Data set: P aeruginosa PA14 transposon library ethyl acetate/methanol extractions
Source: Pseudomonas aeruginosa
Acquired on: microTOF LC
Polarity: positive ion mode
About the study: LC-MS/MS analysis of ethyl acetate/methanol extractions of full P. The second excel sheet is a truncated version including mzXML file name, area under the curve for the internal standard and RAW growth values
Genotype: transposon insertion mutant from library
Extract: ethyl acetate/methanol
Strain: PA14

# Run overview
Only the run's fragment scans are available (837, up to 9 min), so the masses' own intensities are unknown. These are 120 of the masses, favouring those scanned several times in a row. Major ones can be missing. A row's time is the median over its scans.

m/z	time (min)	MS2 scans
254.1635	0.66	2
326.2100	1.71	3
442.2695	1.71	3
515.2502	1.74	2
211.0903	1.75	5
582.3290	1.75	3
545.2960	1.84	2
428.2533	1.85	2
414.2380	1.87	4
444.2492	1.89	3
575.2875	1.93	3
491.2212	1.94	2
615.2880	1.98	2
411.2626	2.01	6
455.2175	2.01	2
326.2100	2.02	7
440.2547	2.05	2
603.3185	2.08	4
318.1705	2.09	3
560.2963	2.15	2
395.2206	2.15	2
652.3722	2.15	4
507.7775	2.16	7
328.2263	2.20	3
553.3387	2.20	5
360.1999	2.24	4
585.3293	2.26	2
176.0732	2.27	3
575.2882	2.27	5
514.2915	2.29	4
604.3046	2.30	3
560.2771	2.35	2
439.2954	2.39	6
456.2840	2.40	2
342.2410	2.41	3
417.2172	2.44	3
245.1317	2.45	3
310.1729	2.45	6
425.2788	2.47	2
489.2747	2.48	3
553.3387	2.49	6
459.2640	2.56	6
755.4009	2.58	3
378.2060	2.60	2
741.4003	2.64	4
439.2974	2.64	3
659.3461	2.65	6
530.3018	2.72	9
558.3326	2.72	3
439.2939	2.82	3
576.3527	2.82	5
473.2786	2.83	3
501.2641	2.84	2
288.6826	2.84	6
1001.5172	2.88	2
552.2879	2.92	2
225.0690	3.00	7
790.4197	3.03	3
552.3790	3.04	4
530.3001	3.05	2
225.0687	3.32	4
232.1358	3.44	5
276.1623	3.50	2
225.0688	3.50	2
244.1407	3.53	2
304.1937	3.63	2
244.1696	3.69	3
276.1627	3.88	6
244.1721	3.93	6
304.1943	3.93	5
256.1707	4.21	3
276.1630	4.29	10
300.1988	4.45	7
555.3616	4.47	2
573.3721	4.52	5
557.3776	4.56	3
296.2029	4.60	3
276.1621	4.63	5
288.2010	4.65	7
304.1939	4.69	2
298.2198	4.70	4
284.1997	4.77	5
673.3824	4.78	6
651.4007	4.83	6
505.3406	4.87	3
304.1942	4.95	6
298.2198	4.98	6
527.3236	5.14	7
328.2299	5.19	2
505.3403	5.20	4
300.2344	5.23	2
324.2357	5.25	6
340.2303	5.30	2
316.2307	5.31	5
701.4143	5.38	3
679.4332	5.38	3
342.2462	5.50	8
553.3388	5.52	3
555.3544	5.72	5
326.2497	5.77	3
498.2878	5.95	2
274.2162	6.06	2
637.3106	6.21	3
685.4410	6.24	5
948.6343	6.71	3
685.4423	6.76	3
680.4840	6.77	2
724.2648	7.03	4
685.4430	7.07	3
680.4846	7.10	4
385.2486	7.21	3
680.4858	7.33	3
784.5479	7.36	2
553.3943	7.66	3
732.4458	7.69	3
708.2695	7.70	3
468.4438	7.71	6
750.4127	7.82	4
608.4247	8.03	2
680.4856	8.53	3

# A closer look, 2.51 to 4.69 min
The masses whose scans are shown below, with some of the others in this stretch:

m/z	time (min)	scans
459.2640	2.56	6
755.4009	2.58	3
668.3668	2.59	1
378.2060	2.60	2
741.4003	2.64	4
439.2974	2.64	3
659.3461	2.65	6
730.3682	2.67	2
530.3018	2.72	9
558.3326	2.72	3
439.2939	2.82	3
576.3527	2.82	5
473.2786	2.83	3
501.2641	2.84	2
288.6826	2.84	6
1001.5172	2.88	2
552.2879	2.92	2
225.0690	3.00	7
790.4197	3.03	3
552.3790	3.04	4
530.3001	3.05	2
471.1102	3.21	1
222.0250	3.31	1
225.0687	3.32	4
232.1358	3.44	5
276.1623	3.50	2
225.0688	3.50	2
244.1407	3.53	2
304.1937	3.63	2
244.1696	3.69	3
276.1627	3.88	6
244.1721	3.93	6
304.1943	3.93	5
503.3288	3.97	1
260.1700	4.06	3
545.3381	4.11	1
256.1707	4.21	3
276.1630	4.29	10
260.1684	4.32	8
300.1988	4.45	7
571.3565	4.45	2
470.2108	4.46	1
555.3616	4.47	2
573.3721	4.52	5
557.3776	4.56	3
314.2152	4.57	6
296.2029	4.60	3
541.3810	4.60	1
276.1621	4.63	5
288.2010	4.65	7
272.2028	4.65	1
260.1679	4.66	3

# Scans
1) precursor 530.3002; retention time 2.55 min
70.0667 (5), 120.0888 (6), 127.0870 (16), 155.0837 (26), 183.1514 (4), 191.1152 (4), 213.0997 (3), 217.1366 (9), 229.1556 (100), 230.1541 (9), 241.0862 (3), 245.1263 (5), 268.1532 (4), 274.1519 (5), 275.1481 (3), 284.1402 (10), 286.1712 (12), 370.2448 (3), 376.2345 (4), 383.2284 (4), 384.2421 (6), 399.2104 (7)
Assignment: [M+H]+ of C27H39N5O6; a weak lead is CCC(C)C(NC(=O)C1CCCN1C(=O)CNC(=O)C1CCCN1C(=O)C(N)Cc1ccccc1)C(=O)O or something close to it. Confidence 0.52. Likely class: Polypeptides.
Annotated peaks: 286.1712 = C8H24N5O6+; 230.1541 = C15H20NO+; 229.1556 = C11H21N2O3+; 155.0837 = C12H11+; 127.0870 = C6H11N2O+; 70.0667 = C4H8N+
Chance of each structure for C27H39N5O6 [M+H]+: 36% CCC(C)C(NC(=O)C1CCCN1C(=O)CNC(=O)C1CCCN1C(=O)C(N)Cc1ccccc1)C(=O)O; 8% CC(C)CC(NC(=O)C1CCCN1C(=O)CNC(=O)C1CCCN1C(=O)C(N)Cc1ccccc1)C(=O)O (in silico); 4% CCC(C)C(NC(=O)C1CCCN1C(=O)C(Cc1ccccc1)NC(=O)C1CCCN1C(=O)CN)C(=O)O; 52% not listed

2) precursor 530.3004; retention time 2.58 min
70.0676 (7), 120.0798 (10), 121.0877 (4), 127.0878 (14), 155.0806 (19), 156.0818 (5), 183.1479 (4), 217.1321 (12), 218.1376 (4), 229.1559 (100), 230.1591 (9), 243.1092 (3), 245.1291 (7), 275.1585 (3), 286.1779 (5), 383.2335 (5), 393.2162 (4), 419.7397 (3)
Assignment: [M+H]+ of C27H39N5O6; a weak lead is CCC(C)C(NC(=O)C1CCCN1C(=O)CNC(=O)C1CCCN1C(=O)C(N)Cc1ccccc1)C(=O)O or something close to it. Confidence 0.52. Likely class: Polypeptides.
Annotated peaks: 383.2335 = C23H31N2O3+; 245.1291 = C14H17N2O2+; 229.1559 = C11H21N2O3+; 155.0806 = C7H11N2O2+; 127.0878 = C6H11N2O+; 120.0798 = C8H10N+
Chance of each structure for C27H39N5O6 [M+H]+: 36% CCC(C)C(NC(=O)C1CCCN1C(=O)CNC(=O)C1CCCN1C(=O)C(N)Cc1ccccc1)C(=O)O; 8% CC(C)CC(NC(=O)C1CCCN1C(=O)CNC(=O)C1CCCN1C(=O)C(N)Cc1ccccc1)C(=O)O (in silico); 4% CCC(C)C(NC(=O)C1CCCN1C(=O)C(Cc1ccccc1)NC(=O)C1CCCN1C(=O)CN)C(=O)O; 52% not listed

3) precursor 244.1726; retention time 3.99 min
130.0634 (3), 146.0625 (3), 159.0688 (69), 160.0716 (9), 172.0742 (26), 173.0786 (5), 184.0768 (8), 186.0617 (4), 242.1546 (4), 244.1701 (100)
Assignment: Tentatively HHQ, CCCCCCCc1cc(=O)c2ccccc2[nH]1 (C16H21NO, [M+H]+). A better scan would help confirm this. Confidence 0.63.
Annotated peaks: 244.1701 = precursor; 172.0742 = C11H10NO+; 130.0634 = C9H8N+
Chance of each structure for C16H21NO [M+H]+: 63% HHQ, CCCCCCCc1cc(=O)c2ccccc2[nH]1; 37% not listed

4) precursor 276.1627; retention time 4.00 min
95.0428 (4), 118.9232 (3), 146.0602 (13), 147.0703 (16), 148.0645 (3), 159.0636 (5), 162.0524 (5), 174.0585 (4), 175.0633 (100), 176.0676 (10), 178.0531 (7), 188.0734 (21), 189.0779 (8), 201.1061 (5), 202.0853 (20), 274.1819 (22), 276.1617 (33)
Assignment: Likely formula C16H21NO3 ([M+H]+, ion C16H22NO3+). A better scan would help confirm this. Confidence 0.71.
Annotated peaks: 276.1617 = precursor; 202.0853 = C12H12NO2+; 146.0602 = C9H8NO+
Chance of each structure: 10% 2-heptyl-1,3-dihydroxyquinolin-4-one, CCCCCCCc1c(O)c(=O)c2ccccc2n1O as [M+H]+; 8% 1-hydroxy-2-(7-hydroxyheptyl)quinolin-1-ium-4-ol, OCCCCCCCc1cc(O)c2ccccc2[n+]1O as [M+H]+; 8% 3-hydroxy-2-(7-hydroxyheptyl)-1H-quinolin-4-one, OCCCCCCCc1nc2ccccc2c(O)c1O as [M+H]+ (in silico); 74% not listed

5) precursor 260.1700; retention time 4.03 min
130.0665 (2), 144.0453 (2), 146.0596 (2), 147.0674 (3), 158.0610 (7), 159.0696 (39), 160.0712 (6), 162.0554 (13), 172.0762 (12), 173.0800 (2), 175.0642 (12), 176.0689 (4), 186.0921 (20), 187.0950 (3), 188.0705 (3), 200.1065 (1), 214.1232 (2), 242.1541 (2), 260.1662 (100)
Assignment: Probably not a sample metabolite as such: calcium adduct ion, CaC15H26N+. Confidence 0.70.

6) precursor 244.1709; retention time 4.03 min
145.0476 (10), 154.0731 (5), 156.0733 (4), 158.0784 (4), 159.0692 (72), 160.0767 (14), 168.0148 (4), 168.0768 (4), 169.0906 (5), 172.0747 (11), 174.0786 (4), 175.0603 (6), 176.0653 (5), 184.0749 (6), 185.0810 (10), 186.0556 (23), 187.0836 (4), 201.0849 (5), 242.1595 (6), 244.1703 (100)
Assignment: [M+H]+ of C16H21NO, probably HHQ, CCCCCCCc1cc(=O)c2ccccc2[nH]1. Confidence 0.79. Likely class: Quinolines and derivatives. A better scan would help confirm this.
Annotated peaks: 244.1703 = precursor; 172.0747 = C11H10NO+ (*CCc1cc(=O)c2ccccc2[nH]1); 160.0767 = C10H10NO+ (*Cc1cc(=O)c2ccccc2[nH]1)
Chance of each structure for C16H21NO [M+H]+: 79% HHQ, CCCCCCCc1cc(=O)c2ccccc2[nH]1; 21% not listed

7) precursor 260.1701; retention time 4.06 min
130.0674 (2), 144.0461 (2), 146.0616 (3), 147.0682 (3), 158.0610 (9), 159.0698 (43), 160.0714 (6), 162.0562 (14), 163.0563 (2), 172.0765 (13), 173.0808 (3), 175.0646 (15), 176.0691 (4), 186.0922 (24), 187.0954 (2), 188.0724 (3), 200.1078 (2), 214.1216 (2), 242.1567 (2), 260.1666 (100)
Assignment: Probably not a sample metabolite as such: calcium adduct ion, CaC15H26N+. Confidence 0.70.

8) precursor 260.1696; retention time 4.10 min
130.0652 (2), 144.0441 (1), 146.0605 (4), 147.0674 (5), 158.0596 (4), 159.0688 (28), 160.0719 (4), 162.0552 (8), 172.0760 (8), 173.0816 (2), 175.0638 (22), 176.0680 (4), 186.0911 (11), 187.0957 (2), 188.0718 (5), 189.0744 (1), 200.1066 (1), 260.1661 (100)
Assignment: Probably not a sample metabolite as such: calcium adduct ion, CaC15H26N+. Confidence 0.70.

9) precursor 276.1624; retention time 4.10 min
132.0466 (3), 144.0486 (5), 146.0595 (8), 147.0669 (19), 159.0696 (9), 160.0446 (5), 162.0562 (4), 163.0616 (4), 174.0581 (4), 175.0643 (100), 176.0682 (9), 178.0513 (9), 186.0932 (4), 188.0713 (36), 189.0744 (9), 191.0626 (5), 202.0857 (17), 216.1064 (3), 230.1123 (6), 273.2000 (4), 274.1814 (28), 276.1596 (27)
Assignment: Likely formula C16H21NO3 ([M+H]+, ion C16H22NO3+). A better scan would help confirm this. Confidence 0.73.
Annotated peaks: 276.1596 = precursor; 202.0857 = C12H12NO2+; 188.0713 = C11H10NO2+; 178.0513 = C9H8NO3+; 146.0595 = C9H8NO+
Chance of each structure: 10% 2-heptyl-1,3-dihydroxyquinolin-4-one, CCCCCCCc1c(O)c(=O)c2ccccc2n1O as [M+H]+; 8% 1-hydroxy-2-(7-hydroxyheptyl)quinolin-1-ium-4-ol, OCCCCCCCc1cc(O)c2ccccc2[n+]1O as [M+H]+; 8% 3-hydroxy-2-(7-hydroxyheptyl)-1H-quinolin-4-one, OCCCCCCCc1nc2ccccc2c(O)c1O as [M+H]+ (in silico); 74% not listed

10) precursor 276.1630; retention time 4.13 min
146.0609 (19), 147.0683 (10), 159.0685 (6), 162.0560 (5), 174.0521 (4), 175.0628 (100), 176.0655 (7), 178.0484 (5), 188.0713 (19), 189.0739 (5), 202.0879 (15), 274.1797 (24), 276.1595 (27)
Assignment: Ion formula probably C16H22NO3+. A better scan would help confirm this. Confidence 0.61.
Annotated peaks: 276.1595 = precursor; 202.0879 = C12H12NO2+; 188.0713 = C11H10NO2+; 178.0484 = C9H8NO3+; 162.0560 = C9H8NO2+; 146.0609 = C9H8NO+
Chance of each structure: 8% 2-heptyl-1,3-dihydroxyquinolin-4-one, CCCCCCCc1c(O)c(=O)c2ccccc2n1O as [M+H]+; 6% 1-hydroxy-2-(7-hydroxyheptyl)quinolin-1-ium-4-ol, OCCCCCCCc1cc(O)c2ccccc2[n+]1O as [M+H]+; 6% 3-hydroxy-2-(7-hydroxyheptyl)-1H-quinolin-4-one, OCCCCCCCc1nc2ccccc2c(O)c1O as [M+H]+ (in silico); 80% not listed

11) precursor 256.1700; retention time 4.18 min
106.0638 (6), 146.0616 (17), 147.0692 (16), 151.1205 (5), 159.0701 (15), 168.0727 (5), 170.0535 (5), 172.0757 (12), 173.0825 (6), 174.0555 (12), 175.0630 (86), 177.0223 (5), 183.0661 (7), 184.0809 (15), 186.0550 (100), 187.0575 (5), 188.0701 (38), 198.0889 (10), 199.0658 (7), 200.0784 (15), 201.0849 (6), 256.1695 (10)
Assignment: The ion is C17H22NO+. May be an in-source fragment. Some main peaks are unassigned, so the spectrum may be mixed.

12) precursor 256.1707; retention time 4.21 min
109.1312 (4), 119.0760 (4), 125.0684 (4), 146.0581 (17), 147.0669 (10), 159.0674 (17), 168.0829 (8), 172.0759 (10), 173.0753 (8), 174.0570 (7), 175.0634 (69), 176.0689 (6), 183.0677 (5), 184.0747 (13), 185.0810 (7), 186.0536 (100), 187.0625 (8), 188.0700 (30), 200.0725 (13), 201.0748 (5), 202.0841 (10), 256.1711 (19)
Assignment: Ion formula probably C17H22NO+. May be an in-source fragment. Some main peaks are unassigned, so the spectrum may be mixed.

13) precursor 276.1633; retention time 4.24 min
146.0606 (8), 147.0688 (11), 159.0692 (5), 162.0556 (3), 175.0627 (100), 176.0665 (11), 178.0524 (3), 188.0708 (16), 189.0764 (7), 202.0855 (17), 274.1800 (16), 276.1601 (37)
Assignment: Ion formula probably C16H22NO3+. A better scan would help confirm this. Confidence 0.64.
Annotated peaks: 276.1601 = precursor; 202.0855 = C12H12NO2+; 188.0708 = C11H10NO2+; 146.0606 = C9H8NO+
Chance of each structure: 8% 2-heptyl-1,3-dihydroxyquinolin-4-one, CCCCCCCc1c(O)c(=O)c2ccccc2n1O as [M+H]+; 6% 1-hydroxy-2-(7-hydroxyheptyl)quinolin-1-ium-4-ol, OCCCCCCCc1cc(O)c2ccccc2[n+]1O as [M+H]+; 6% 3-hydroxy-2-(7-hydroxyheptyl)-1H-quinolin-4-one, OCCCCCCCc1nc2ccccc2c(O)c1O as [M+H]+ (in silico); 80% not listed

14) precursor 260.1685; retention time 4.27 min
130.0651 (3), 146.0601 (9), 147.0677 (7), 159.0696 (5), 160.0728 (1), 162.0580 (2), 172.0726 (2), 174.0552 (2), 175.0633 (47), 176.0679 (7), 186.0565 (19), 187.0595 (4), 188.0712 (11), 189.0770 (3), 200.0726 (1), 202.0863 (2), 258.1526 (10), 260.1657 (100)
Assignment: Likely formula C16H21NO2 ([M+H]+, ion C16H22NO2+). Confidence 0.75.
Annotated peaks: 260.1657 = precursor; 202.0863 = C12H12NO2+; 188.0712 = C11H10NO2+; 174.0552 = C10H8NO2+; 146.0601 = C9H8NO+; 130.0651 = C9H8N+
Chance of each structure for C16H21NO2 [M+H]+: 24% 2-heptyl-3-hydroxy-4(1H)-Quinolone, CCCCCCCc1nc2ccccc2c(O)c1O; 76% not listed

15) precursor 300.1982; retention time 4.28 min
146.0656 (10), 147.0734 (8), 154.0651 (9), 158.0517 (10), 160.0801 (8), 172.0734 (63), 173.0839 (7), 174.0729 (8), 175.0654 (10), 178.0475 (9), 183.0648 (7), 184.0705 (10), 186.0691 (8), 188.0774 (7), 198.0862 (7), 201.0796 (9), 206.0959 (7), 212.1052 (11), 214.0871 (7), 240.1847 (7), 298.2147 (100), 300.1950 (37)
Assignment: Ion formula probably C19H26NO2+. A better scan would help confirm this. Some main peaks are unassigned, so the spectrum may be mixed.

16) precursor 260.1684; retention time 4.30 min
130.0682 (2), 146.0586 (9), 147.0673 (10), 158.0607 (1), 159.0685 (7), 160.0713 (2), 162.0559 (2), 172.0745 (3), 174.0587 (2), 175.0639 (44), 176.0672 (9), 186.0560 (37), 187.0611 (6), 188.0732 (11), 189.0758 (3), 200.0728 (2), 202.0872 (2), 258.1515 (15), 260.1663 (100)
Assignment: Likely formula C16H21NO2 ([M+H]+, ion C16H22NO2+).

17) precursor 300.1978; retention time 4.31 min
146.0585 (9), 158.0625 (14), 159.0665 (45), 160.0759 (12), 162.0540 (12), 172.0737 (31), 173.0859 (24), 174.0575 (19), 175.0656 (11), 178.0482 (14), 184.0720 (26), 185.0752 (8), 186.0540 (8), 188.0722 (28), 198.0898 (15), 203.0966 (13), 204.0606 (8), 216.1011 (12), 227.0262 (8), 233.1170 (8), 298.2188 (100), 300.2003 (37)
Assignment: Probably not a sample metabolite as such: calcium adduct ion, CaC18H30N+. Confidence 0.54.

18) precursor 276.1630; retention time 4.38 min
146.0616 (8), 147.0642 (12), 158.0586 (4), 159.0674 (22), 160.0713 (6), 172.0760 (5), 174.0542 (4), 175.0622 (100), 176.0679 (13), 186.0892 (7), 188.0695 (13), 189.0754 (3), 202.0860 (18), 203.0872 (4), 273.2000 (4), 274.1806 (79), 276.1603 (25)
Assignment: Ion formula probably C16H22NO3+. A better scan would help confirm this. Confidence 0.65.
Annotated peaks: 276.1603 = precursor; 202.0860 = C12H12NO2+; 188.0695 = C11H10NO2+; 186.0892 = C12H12NO+; 172.0760 = C11H10NO+; 146.0616 = C9H8NO+
Chance of each structure: 8% 2-heptyl-1,3-dihydroxyquinolin-4-one, CCCCCCCc1c(O)c(=O)c2ccccc2n1O as [M+H]+; 6% 1-hydroxy-2-(7-hydroxyheptyl)quinolin-1-ium-4-ol, OCCCCCCCc1cc(O)c2ccccc2[n+]1O as [M+H]+; 6% 3-hydroxy-2-(7-hydroxyheptyl)-1H-quinolin-4-one, OCCCCCCCc1nc2ccccc2c(O)c1O as [M+H]+ (in silico); 80% not listed

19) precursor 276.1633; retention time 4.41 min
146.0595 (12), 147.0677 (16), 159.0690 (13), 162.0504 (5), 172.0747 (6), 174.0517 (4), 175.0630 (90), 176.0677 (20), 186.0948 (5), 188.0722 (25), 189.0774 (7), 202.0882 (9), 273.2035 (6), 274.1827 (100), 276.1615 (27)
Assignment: Ion formula probably C16H22NO3+. A better scan would help confirm this. Confidence 0.68.
Annotated peaks: 276.1615 = precursor; 202.0882 = C12H12NO2+; 188.0722 = C11H10NO2+; 172.0747 = C11H10NO+; 146.0595 = C9H8NO+
Chance of each structure: 9% 2-heptyl-1,3-dihydroxyquinolin-4-one, CCCCCCCc1c(O)c(=O)c2ccccc2n1O as [M+H]+; 7% 1-hydroxy-2-(7-hydroxyheptyl)quinolin-1-ium-4-ol, OCCCCCCCc1cc(O)c2ccccc2[n+]1O as [M+H]+; 7% 3-hydroxy-2-(7-hydroxyheptyl)-1H-quinolin-4-one, OCCCCCCCc1nc2ccccc2c(O)c1O as [M+H]+ (in silico); 77% not listed

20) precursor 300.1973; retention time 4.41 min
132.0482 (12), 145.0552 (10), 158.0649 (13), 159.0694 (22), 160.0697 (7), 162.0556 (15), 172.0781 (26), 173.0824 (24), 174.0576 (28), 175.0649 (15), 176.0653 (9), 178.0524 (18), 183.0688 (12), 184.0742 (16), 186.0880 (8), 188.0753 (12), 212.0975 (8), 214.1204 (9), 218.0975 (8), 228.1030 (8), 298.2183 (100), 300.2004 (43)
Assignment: Probably not a sample metabolite as such: calcium adduct ion, CaC18H30N+. Confidence 0.54.

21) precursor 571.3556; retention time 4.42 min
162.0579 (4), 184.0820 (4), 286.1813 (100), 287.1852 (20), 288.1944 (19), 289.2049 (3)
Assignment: Likely formula C18H23NO2 ([2M+H]+, ion C36H47N2O4+). Confidence 0.80. Likely class: Quinolines and derivatives. Another ion of the same compound would help confirm this.
Annotated peaks: 288.1944 = C18H26NO2+; 286.1813 = C18H24NO2+

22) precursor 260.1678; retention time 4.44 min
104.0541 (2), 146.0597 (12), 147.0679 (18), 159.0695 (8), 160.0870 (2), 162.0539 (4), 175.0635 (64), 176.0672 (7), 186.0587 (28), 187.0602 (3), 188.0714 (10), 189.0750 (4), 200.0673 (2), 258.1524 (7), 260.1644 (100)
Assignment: Tentatively 2-heptyl-3-hydroxy-4(1H)-Quinolone, CCCCCCCc1nc2ccccc2c(O)c1O (C16H21NO2, [M+H]+). Confidence 0.52.
Annotated peaks: 260.1644 = precursor; 188.0714 = C11H10NO2+; 162.0539 = C9H8NO2+; 146.0597 = C9H8NO+
Chance of each structure for C16H21NO2 [M+H]+: 52% 2-heptyl-3-hydroxy-4(1H)-Quinolone, CCCCCCCc1nc2ccccc2c(O)c1O; 48% not listed

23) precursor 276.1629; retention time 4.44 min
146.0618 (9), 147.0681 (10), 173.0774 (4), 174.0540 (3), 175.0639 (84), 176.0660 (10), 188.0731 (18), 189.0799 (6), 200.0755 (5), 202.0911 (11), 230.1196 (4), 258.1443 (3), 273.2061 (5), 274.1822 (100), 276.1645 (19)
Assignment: Ion formula probably C16H22NO3+. A better scan would help confirm this.

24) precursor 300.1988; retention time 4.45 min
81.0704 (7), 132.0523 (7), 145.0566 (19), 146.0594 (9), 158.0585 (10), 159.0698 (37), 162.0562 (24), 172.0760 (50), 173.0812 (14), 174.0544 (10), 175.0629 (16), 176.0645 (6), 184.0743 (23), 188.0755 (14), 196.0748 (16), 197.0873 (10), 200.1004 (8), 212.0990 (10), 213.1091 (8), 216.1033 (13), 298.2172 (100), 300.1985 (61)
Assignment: Ion formula probably C19H26NO2+.

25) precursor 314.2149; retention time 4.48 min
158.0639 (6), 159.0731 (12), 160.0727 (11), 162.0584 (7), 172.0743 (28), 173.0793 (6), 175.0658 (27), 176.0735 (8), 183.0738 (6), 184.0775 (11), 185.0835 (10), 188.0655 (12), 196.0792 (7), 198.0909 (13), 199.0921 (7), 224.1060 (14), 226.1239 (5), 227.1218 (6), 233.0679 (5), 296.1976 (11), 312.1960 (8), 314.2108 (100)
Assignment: Ion formula probably C20H28NO2+. A better scan would help confirm this.

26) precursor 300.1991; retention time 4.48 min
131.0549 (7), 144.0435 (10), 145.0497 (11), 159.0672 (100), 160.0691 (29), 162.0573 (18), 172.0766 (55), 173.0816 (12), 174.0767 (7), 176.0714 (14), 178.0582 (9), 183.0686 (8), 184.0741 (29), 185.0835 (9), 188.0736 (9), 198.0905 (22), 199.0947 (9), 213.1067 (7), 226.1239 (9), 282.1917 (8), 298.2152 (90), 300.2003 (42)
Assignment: Probably not a sample metabolite as such: calcium adduct ion, CaC18H30N+. Confidence 0.54.

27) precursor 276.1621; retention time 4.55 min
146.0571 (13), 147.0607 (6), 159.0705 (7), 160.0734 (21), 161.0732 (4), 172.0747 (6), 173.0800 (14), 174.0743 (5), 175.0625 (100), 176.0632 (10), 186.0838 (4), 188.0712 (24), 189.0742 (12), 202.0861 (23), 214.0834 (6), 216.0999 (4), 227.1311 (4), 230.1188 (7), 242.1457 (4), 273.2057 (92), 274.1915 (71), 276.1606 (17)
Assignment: Ion formula probably C16H22NO3+. A better scan would help confirm this. Some main peaks are unassigned, so the spectrum may be mixed.

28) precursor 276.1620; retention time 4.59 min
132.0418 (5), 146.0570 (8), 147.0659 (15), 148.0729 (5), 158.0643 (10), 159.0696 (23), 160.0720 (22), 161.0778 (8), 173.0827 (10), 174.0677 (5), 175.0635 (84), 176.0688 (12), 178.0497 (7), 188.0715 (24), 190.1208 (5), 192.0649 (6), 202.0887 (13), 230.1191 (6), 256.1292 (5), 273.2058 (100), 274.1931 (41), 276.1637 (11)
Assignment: The ion is C16H22NO3+. A better scan would help confirm this. Some main peaks are unassigned, so the spectrum may be mixed.

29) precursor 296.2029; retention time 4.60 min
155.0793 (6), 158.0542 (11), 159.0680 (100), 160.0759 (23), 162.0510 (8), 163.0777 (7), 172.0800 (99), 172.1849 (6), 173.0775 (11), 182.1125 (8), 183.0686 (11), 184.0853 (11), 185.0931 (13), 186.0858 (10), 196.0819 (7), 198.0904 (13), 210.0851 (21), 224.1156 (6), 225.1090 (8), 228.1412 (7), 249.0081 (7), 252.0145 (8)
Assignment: Ion formula probably C20H26NO+. A better scan would help confirm this.

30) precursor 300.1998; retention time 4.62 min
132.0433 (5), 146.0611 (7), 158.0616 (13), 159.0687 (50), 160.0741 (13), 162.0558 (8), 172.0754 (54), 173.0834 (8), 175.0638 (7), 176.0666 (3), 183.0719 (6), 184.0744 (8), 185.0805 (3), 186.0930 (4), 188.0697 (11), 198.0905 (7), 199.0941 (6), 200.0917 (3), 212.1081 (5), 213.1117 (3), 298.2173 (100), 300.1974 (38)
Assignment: Probably not a sample metabolite as such: calcium adduct ion, CaC18H30N+. Confidence 0.54.

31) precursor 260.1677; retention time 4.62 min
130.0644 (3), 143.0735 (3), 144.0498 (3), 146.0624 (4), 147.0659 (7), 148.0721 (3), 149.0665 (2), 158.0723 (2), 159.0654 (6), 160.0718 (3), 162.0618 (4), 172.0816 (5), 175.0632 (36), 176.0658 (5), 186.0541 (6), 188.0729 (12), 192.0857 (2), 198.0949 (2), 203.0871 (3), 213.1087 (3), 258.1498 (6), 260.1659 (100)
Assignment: Ion formula probably C16H22NO2+. A better scan would help confirm this.

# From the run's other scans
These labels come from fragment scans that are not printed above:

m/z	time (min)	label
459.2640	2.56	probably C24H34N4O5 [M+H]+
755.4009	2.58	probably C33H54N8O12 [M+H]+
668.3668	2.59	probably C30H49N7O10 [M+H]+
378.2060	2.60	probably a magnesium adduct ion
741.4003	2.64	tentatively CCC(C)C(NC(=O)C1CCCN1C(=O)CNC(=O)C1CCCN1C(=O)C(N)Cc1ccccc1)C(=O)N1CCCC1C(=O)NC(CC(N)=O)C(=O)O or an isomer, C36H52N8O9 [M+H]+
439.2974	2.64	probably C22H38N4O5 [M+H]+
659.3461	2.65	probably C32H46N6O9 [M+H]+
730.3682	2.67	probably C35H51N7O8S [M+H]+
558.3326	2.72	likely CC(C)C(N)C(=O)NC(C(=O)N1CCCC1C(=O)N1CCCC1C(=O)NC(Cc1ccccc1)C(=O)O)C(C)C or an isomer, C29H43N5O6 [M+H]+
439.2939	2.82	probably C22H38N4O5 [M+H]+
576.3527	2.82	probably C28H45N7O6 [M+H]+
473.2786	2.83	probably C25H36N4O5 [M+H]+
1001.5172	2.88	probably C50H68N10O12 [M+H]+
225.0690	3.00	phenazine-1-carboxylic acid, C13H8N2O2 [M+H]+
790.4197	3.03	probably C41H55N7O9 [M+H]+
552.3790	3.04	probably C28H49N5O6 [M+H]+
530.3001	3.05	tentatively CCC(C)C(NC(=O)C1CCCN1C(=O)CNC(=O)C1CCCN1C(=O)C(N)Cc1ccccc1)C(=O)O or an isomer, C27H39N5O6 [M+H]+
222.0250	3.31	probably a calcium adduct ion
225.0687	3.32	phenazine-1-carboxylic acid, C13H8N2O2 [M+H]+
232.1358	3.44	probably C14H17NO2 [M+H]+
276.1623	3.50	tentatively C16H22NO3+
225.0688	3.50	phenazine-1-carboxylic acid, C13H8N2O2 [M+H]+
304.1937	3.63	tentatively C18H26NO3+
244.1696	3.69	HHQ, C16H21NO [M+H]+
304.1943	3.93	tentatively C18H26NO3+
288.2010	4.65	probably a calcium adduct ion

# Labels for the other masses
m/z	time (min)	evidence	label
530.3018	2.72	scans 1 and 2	tentatively CCC(C)C(NC(=O)C1CCCN1C(=O)CNC(=O)C1CCCN1C(=O)C(N)Cc1ccccc1)C(=O)O or an isomer, C27H39N5O6 [M+H]+
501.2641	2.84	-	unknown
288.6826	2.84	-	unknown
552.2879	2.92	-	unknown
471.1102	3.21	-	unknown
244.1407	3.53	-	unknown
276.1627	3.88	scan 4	probably C16H21NO3 [M+H]+
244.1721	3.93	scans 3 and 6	likely HHQ, C16H21NO [M+H]+
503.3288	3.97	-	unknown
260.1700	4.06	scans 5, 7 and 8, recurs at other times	probably a calcium adduct ion (perhaps background, or a peak's tail)
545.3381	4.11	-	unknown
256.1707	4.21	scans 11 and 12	probably C17H22NO+ (the spectrum may be mixed)
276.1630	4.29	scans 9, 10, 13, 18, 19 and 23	probably C16H21NO3 [M+H]+
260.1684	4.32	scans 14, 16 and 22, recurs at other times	tentatively 2-heptyl-3-hydroxy-4(1H)-Quinolone, C16H21NO2 [M+H]+ (perhaps background, or a peak's tail)
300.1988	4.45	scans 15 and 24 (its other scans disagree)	tentatively C19H26NO2+ (the spectrum may be mixed)
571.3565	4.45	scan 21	probably C18H23NO2 [2M+H]+
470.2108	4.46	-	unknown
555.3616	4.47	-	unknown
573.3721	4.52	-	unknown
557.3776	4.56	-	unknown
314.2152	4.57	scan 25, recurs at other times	tentatively C20H28NO2+ (perhaps background, or a peak's tail)
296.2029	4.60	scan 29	tentatively C20H26NO+
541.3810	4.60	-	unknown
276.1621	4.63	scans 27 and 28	tentatively C16H22NO3+ (the spectrum may be mixed)
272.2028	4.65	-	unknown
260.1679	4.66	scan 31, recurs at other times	tentatively C16H22NO2+ (perhaps background, or a peak's tail)